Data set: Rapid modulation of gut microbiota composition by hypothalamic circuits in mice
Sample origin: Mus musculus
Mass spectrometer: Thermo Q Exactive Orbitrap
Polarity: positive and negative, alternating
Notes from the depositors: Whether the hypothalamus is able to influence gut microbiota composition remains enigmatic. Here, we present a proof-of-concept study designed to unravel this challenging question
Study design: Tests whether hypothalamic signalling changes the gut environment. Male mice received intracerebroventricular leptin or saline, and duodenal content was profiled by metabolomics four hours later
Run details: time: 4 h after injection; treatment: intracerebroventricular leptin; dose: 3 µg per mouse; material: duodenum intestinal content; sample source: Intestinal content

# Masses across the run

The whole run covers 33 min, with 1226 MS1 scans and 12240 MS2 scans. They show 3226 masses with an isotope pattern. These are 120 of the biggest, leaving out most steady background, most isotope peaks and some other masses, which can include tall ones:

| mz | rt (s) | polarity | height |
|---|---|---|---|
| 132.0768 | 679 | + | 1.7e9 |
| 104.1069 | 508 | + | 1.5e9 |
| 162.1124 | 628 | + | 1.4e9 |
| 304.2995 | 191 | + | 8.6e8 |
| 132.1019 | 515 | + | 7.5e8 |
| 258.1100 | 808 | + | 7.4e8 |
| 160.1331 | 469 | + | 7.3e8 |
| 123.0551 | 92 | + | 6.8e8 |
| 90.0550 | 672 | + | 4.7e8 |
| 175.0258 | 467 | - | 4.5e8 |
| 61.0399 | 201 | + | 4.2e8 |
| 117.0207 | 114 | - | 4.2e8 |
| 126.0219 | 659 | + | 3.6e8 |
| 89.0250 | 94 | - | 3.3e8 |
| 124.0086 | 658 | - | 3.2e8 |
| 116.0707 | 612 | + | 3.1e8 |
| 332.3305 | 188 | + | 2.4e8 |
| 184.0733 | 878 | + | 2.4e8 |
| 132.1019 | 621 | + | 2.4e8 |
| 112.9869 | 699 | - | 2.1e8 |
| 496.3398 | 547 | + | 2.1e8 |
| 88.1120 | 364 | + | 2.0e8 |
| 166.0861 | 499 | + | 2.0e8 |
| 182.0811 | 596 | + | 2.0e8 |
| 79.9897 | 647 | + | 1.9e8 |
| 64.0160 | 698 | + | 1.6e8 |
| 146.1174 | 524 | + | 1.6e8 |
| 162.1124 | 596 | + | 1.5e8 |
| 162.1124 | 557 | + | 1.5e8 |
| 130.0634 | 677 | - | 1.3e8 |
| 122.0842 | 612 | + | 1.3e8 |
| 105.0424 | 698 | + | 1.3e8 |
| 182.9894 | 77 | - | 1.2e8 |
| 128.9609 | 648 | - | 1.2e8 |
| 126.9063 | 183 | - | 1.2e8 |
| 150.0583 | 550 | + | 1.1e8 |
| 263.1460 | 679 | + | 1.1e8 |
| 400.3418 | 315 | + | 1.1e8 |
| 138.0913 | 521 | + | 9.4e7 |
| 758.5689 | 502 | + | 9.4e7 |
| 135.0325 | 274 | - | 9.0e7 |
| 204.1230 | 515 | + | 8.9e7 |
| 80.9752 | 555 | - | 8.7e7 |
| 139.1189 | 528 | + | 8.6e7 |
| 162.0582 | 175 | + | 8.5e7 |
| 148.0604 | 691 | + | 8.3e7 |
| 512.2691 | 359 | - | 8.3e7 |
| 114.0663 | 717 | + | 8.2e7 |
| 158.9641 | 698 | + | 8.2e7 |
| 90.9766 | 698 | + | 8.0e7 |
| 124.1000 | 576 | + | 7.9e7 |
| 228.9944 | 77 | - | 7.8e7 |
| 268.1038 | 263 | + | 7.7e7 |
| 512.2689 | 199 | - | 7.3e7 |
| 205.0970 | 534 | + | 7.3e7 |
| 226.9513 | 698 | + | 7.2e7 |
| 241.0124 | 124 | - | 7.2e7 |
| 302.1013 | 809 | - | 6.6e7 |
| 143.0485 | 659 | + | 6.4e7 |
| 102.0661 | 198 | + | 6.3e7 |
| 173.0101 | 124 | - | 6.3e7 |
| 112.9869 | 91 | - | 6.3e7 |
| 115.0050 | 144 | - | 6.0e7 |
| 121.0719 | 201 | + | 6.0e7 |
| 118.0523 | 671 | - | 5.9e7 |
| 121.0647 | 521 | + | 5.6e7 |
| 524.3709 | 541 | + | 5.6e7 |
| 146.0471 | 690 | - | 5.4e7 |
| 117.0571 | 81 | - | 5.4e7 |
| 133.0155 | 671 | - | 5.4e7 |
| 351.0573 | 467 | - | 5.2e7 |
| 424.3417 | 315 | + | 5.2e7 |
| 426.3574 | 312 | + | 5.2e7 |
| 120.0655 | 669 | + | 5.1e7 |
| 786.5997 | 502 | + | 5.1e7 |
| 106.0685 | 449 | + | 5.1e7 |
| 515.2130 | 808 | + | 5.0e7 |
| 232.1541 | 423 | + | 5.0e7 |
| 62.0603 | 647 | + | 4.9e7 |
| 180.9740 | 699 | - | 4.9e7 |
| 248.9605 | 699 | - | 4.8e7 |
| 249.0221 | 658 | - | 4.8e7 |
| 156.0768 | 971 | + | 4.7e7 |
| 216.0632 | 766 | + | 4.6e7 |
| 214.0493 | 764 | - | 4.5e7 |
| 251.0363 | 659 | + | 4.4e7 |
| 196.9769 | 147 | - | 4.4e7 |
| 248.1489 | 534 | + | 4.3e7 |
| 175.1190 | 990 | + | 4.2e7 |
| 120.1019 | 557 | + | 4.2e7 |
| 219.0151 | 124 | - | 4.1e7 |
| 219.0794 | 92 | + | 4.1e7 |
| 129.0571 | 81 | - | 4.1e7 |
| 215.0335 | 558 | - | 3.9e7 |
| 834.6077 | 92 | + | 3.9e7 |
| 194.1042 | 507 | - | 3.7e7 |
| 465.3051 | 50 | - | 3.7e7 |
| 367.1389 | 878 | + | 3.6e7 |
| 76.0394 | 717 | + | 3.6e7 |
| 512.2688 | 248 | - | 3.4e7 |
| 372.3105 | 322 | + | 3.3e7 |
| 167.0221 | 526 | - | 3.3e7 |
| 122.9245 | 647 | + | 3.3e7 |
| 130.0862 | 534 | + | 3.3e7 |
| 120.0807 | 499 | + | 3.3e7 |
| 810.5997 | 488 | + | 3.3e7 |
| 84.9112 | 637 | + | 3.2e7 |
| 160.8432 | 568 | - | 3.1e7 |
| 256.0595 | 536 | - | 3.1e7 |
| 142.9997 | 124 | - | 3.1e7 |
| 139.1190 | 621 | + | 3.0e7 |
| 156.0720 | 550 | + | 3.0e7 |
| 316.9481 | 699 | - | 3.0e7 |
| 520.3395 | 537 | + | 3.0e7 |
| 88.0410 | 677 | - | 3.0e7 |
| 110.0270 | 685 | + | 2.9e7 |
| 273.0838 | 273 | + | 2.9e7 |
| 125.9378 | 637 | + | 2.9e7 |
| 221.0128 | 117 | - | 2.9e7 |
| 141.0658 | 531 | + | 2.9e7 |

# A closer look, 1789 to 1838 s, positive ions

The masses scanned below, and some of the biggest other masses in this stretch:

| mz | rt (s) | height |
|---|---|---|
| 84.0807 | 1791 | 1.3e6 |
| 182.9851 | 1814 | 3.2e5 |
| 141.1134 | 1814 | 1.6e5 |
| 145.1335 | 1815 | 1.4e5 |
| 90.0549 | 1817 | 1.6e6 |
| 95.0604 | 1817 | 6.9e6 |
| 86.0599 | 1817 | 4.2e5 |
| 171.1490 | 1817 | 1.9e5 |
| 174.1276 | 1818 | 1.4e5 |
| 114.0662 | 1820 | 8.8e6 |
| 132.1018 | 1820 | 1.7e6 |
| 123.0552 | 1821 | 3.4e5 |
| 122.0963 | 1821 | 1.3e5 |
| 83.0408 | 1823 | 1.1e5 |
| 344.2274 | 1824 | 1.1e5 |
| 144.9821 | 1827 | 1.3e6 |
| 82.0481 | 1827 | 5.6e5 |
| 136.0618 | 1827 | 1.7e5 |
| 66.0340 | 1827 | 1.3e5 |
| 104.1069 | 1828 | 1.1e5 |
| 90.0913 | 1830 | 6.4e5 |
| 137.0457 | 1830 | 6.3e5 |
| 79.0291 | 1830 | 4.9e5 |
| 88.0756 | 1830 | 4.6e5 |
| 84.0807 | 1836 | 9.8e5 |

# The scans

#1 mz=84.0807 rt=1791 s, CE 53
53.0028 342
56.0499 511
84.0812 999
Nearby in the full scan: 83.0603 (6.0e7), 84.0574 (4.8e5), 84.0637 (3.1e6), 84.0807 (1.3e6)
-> The ion is C5H10N+. Estimated probability 1.00.
Chance of each structure for C5H11NO [M+H-H2O]+:
- Isovaleramide, CC(C)CC(N)=O (0.20)
- N-Butylformamide, CCCCNC=O (0.05)
- none of these (0.75)

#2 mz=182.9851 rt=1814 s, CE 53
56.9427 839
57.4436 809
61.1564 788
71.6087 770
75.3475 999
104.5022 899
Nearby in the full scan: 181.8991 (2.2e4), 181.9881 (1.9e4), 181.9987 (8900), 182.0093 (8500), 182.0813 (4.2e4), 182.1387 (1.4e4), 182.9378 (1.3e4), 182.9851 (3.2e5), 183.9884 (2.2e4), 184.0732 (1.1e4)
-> Reads as inorganic or metal-containing ion. This scan alone may not settle the call. Estimated probability 0.78.

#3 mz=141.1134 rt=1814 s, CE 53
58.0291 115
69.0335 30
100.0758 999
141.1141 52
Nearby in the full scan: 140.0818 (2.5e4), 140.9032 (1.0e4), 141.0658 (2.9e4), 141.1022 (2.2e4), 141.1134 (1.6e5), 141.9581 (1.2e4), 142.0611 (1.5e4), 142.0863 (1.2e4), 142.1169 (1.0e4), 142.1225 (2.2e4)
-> Best ion formula, uncertain: C6H13N4+. This scan alone may not settle the call.

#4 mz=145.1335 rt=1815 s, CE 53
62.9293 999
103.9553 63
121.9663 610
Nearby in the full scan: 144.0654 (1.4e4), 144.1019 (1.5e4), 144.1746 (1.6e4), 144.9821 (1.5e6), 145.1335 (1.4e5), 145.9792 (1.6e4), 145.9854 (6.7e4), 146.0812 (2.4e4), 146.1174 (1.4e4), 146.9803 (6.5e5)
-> Best ion formula, uncertain: C7H17N2O+. This ion alone may not settle the call. Much of the strong signal is not assigned to this ion. The spectrum may be mixed.

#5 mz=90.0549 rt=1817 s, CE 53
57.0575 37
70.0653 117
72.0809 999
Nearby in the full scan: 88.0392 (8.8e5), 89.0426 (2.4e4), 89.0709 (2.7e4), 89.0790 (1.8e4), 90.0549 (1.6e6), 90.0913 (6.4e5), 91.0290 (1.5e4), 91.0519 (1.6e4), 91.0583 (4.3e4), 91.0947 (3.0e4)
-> The ion is C3H8NO2+. Much of the strong signal is not assigned to this ion.

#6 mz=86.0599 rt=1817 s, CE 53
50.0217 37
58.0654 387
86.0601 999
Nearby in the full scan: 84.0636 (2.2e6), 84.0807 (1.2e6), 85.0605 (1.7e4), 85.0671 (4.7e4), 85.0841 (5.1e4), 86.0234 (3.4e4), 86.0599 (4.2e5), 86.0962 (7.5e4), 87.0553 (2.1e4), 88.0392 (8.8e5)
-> Mass differences fit CO to 58.0654. Likely formula C4H7NO ([M+H]+, ion C4H8NO+). This scan alone may not settle the call. Estimated probability 0.80.
Chance of each structure for C4H7NO [M+H]+:
- 2-Pyrrolidinone, OC1=NCCC1 (0.11)
- 1-(aziridin-1-yl)ethanone, CC(=O)N1CC1 (0.05)
- Methacrylamide, C=C(C)C(N)=O (0.04)
- none of these (0.80)

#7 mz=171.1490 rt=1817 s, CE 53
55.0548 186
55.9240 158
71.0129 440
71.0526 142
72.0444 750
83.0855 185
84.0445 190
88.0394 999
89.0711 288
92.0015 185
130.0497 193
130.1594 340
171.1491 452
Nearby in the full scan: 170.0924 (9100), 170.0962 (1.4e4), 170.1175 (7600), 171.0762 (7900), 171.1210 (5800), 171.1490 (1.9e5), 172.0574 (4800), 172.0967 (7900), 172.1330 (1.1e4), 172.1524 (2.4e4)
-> The ion is C9H19N2O+. This scan alone may not settle the call. Much of the strong signal is not assigned to this ion.

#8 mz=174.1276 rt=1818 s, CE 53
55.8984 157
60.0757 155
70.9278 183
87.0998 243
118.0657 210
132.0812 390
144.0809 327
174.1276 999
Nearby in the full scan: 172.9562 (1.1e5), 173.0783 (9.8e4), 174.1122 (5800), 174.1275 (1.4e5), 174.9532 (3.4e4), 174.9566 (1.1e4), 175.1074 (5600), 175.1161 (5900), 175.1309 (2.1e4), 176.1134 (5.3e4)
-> Mass differences fit C3H6 to 132.0812, C4H8 to 118.0657. Likely formula C12H15N ([M+H]+, ion C12H16N+). Estimated probability 0.70.
Chance of each structure for C12H15N [M+H]+:
- 2,2,4-Trimethyl-1,2-dihydroquinoline, CC1=CC(C)(C)Nc2ccccc21 (0.49)
- 7,7-dimethyl-8,9-dihydrocyclohepta[b]pyridine, CC1(C)C=Cc2cccnc2CC1 (0.04)
- 2,3,4-trimethyl-1,2-dihydroquinoline, CC1=C(C)C(C)Nc2ccccc21 (0.03)
- none of these (0.44)

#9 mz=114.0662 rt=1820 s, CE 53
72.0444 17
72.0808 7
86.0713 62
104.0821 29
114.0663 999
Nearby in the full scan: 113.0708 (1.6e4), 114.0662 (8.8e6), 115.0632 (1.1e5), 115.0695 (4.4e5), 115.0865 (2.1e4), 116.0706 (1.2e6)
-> Mass differences fit CO to 86.0713. Likely Creatinine, CN1CC(=O)NC1=N (C4H7N3O, [M+H]+). Estimated probability 0.71.
Chance of each structure:
- Creatinine, CN1CC(=O)NC1=N as [M+H]+ (0.71)
- Creatine, CN(CC(=O)O)C(=N)N as [M+H-H2O]+ (0.05)
- none of these (0.24)

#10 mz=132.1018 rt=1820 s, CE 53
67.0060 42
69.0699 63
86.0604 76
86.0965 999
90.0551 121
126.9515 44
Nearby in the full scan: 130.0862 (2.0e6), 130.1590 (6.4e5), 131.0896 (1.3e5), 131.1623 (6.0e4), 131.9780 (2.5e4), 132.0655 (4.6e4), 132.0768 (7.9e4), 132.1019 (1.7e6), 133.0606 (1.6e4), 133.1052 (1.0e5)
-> Mass differences fit C3H6 to 90.0551, CH2O2 to 86.0965. Peaks explained: 90.0551 C3H8NO2+, 86.0965 C5H12N+. Tentatively Leucine, CC(C)CC(N)C(=O)O or a related isomer (C6H13NO2, [M+H]+). Estimated probability 0.55. Class: Carboxylic acids and derivatives.

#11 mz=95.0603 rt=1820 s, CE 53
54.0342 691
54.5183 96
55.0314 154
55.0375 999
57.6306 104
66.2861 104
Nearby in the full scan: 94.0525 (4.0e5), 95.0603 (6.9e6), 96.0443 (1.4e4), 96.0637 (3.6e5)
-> The ion is C5H7N2+. Possibly formed in the source. Much of the strong signal is not assigned to this ion.

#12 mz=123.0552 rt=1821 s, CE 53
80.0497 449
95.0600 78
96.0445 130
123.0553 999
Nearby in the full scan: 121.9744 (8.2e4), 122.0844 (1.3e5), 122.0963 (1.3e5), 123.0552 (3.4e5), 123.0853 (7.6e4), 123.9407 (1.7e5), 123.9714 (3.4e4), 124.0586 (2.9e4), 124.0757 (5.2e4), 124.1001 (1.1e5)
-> Mass differences fit HCN to 96.0445, CO to 95.0600, HNCO to 80.0497. Peaks explained: 96.0445 C5H6NO+, 95.0600 C5H7N2+, 80.0497 C5H6N+. Likely Nicotinamide, NC(=O)c1cccnc1 (C6H6N2O, [M+H]+). Estimated probability 0.89. Class: Pyridines and derivatives.
Chance of each structure for C6H6N2O [M+H]+:
- Nicotinamide, NC(=O)c1cccnc1 (0.89)
- Isonicotinamide, NC(=O)c1ccncc1 (0.04)
- none of these (0.07)

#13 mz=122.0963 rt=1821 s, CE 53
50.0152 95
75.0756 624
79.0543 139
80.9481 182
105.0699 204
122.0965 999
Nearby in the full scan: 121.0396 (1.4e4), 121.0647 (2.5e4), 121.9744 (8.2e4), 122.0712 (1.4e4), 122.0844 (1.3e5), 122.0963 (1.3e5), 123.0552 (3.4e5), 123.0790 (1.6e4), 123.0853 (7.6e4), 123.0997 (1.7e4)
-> Mass differences fit NH3 to 105.0699. Fragments: 105.0699 C8H9+, 79.0543 C6H7+. The ion is C8H12N+. The spectrum may be mixed.

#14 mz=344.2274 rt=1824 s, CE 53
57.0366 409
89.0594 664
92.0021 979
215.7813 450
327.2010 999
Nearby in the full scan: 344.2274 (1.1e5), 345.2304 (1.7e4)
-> Mass differences fit NH3 to 327.2010. Likely heptaethylene glycol, OCCOCCOCCOCCOCCOCCOCCO (C14H30O8, [M+NH4]+). Much of the strong signal is not assigned to this ion.

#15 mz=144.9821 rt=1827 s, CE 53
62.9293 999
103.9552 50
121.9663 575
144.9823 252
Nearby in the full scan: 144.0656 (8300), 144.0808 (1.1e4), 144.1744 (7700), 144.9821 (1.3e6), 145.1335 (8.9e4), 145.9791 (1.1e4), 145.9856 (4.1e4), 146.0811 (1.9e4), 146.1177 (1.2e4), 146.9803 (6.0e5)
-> Reads as inorganic or metal-containing ion. Estimated probability 0.80.

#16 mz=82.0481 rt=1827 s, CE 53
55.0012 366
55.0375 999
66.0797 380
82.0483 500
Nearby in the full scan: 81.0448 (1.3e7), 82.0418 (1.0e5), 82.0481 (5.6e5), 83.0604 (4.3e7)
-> Mass differences fit HCN to 55.0375. The ion is C4H5N2+. What was isolated is the M+1 isotope of that ion.

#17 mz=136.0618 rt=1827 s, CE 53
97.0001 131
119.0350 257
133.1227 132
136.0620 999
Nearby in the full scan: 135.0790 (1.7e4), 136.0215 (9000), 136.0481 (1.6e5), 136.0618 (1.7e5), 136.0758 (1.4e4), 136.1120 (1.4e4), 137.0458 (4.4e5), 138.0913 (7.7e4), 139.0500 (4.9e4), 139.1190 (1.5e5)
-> Mass differences fit NH3 to 119.0350. The ion is C5H6N5+. The spectrum may be mixed.

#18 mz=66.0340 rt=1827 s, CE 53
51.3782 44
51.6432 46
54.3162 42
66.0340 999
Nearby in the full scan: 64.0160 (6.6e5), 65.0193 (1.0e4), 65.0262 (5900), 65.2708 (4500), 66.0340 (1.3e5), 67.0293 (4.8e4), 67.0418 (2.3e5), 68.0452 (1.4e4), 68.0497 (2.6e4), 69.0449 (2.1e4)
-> Best ion formula, uncertain: C4H4N+. This ion alone may not settle the call.

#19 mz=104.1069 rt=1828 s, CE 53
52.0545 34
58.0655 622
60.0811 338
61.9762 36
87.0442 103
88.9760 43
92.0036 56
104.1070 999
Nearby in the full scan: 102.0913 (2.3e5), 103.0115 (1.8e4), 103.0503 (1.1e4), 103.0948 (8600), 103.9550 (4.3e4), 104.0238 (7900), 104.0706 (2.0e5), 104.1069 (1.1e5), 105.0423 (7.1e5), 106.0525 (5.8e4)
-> Mass differences fit C2H6O to 58.0655. Tentatively Choline, C[N+](C)(C)CCO or a related isomer (C5H14NO, [M]+). Estimated probability 0.59. Class: Organonitrogen compounds. The spectrum may be mixed.
Chance of each structure for C5H14NO [M]+:
- Choline, C[N+](C)(C)CCO (0.44)
- none of these (0.56)

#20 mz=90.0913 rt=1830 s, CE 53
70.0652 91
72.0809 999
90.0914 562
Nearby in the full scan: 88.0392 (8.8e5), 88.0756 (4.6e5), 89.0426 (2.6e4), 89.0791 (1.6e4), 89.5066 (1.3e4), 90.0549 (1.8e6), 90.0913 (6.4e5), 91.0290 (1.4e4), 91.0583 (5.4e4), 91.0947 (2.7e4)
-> Mass differences fit H2O to 72.0809. Likely Dimethylethanolamine, CN(C)CCO (C4H11NO, [M+H]+). Estimated probability 0.77. Class: Organonitrogen compounds. The spectrum may be mixed.
Chance of each structure for C4H11NO [M+H]+:
- Dimethylethanolamine, CN(C)CCO (0.77)
- none of these (0.23)

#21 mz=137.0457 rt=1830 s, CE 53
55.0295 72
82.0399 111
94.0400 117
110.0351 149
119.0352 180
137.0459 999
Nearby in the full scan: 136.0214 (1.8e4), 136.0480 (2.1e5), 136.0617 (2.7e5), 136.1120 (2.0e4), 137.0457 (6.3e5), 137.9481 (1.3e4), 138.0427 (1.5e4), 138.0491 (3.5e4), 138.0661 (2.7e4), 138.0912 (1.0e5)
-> Likely formula C5H4N4O ([M+H]+, ion C5H5N4O+). Estimated probability 1.00. Class: Imidazopyrimidines.
Chance of each structure for C5H4N4O [M+H]+:
- Hypoxanthine, Oc1ncnc2nc[nH]c12 (0.23)
- Allopurinol, Oc1ncnc2n[nH]cc12 (0.14)
- 7-hydroxypurine, On1cnc2ncncc21 (0.06)
- 3-hydroxyimidazo[4,5-b]pyrazine, On1cnc2nccnc21 (0.06)
- 2-Hydroxypurine, O=c1ncc2[nH]cnc2[nH]1 (0.05)
- none of these (0.46)

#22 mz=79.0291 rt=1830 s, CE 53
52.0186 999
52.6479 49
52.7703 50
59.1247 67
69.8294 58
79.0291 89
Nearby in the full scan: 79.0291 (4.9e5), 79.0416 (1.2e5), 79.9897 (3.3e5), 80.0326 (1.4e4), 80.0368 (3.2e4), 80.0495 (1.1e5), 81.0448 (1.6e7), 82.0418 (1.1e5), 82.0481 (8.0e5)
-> Mass differences fit HCN to 52.0186. Likely formula C4H2N2 ([M+H]+, ion C4H3N2+). This scan alone may not settle the call. Estimated probability 0.75.
Chance of each structure for C4H2N2 [M+H]+:
- fumaronitrile, N#CC=CC#N (0.10)
- none of these (0.90)

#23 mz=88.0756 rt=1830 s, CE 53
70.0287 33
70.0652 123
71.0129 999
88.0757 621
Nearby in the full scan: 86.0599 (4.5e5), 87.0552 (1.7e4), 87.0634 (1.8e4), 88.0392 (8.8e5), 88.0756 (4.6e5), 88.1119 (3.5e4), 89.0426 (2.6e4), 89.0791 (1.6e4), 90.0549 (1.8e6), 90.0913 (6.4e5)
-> The ion is C4H10NO+. This scan alone may not settle the call. The spectrum may be mixed.

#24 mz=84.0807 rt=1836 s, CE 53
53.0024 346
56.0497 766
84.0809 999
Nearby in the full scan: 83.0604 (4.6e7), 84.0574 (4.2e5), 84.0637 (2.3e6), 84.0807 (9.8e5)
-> The ion is C5H10N+. Estimated probability 1.00.
Chance of each structure for C5H11NO [M+H-H2O]+:
- Isovaleramide, CC(C)CC(N)=O (0.20)
- N-Butylformamide, CCCCNC=O (0.05)
- none of these (0.75)

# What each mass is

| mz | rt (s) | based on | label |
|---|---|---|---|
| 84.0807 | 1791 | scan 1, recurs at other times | C5H10N+ (perhaps background, or a peak's tail) |
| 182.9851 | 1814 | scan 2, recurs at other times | probably an inorganic or metal-containing ion (perhaps background, or a peak's tail) |
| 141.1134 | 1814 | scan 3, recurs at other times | tentatively C6H13N4+ (perhaps background, or a peak's tail) |
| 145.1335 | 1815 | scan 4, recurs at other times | tentatively C7H17N2O+ (the spectrum may be mixed) (perhaps background, or a peak's tail) |
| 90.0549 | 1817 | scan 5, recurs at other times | probably C3H8NO2+ (the spectrum may be mixed) (perhaps background, or a peak's tail) |
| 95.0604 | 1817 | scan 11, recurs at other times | probably C5H7N2+ (the spectrum may be mixed) (perhaps background, or a peak's tail) |
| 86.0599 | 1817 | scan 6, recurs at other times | probably C4H7NO [M+H]+ (perhaps background, or a peak's tail) |
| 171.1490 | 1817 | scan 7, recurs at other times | probably C9H19N2O+ (the spectrum may be mixed) (perhaps background, or a peak's tail) |
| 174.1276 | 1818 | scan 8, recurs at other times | probably C12H15N [M+H]+ (perhaps background, or a peak's tail) |
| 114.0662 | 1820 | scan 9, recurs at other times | likely Creatinine, C4H7N3O [M+H]+ (perhaps background, or a peak's tail) |
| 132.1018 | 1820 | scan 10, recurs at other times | tentatively Leucine or an isomer, C6H13NO2 [M+H]+ (perhaps background, or a peak's tail) |
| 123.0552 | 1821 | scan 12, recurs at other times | likely Nicotinamide, C6H6N2O [M+H]+ (perhaps background, or a peak's tail) |
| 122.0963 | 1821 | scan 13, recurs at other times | probably C8H12N+ (the spectrum may be mixed) (perhaps background, or a peak's tail) |
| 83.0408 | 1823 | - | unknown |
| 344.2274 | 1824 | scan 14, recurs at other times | likely heptaethylene glycol, C14H30O8 [M+NH4]+ (the spectrum may be mixed), usually a lab contaminant (perhaps background, or a peak's tail) |
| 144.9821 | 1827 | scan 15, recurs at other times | probably an inorganic or metal-containing ion (perhaps background, or a peak's tail) |
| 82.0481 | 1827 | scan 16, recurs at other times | perhaps an isotope peak of C4H5N2+ (perhaps background, or a peak's tail) |
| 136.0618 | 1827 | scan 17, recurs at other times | probably C5H6N5+ (the spectrum may be mixed) (perhaps background, or a peak's tail) |
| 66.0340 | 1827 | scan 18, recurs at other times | tentatively C4H4N+ (perhaps background, or a peak's tail) |
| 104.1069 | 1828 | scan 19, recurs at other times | tentatively Choline or an isomer, C5H14NO [M]+ (the spectrum may be mixed) (perhaps background, or a peak's tail) |
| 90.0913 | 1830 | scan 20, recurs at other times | likely Dimethylethanolamine, C4H11NO [M+H]+ (the spectrum may be mixed) (perhaps background, or a peak's tail) |
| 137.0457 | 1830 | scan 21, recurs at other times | probably C5H4N4O [M+H]+ (perhaps background, or a peak's tail) |
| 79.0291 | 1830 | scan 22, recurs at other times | probably C4H2N2 [M+H]+ (perhaps background, or a peak's tail) |
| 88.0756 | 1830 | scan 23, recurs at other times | probably C4H10NO+ (the spectrum may be mixed) (perhaps background, or a peak's tail) |
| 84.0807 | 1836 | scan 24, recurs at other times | C5H10N+ (perhaps background, or a peak's tail) |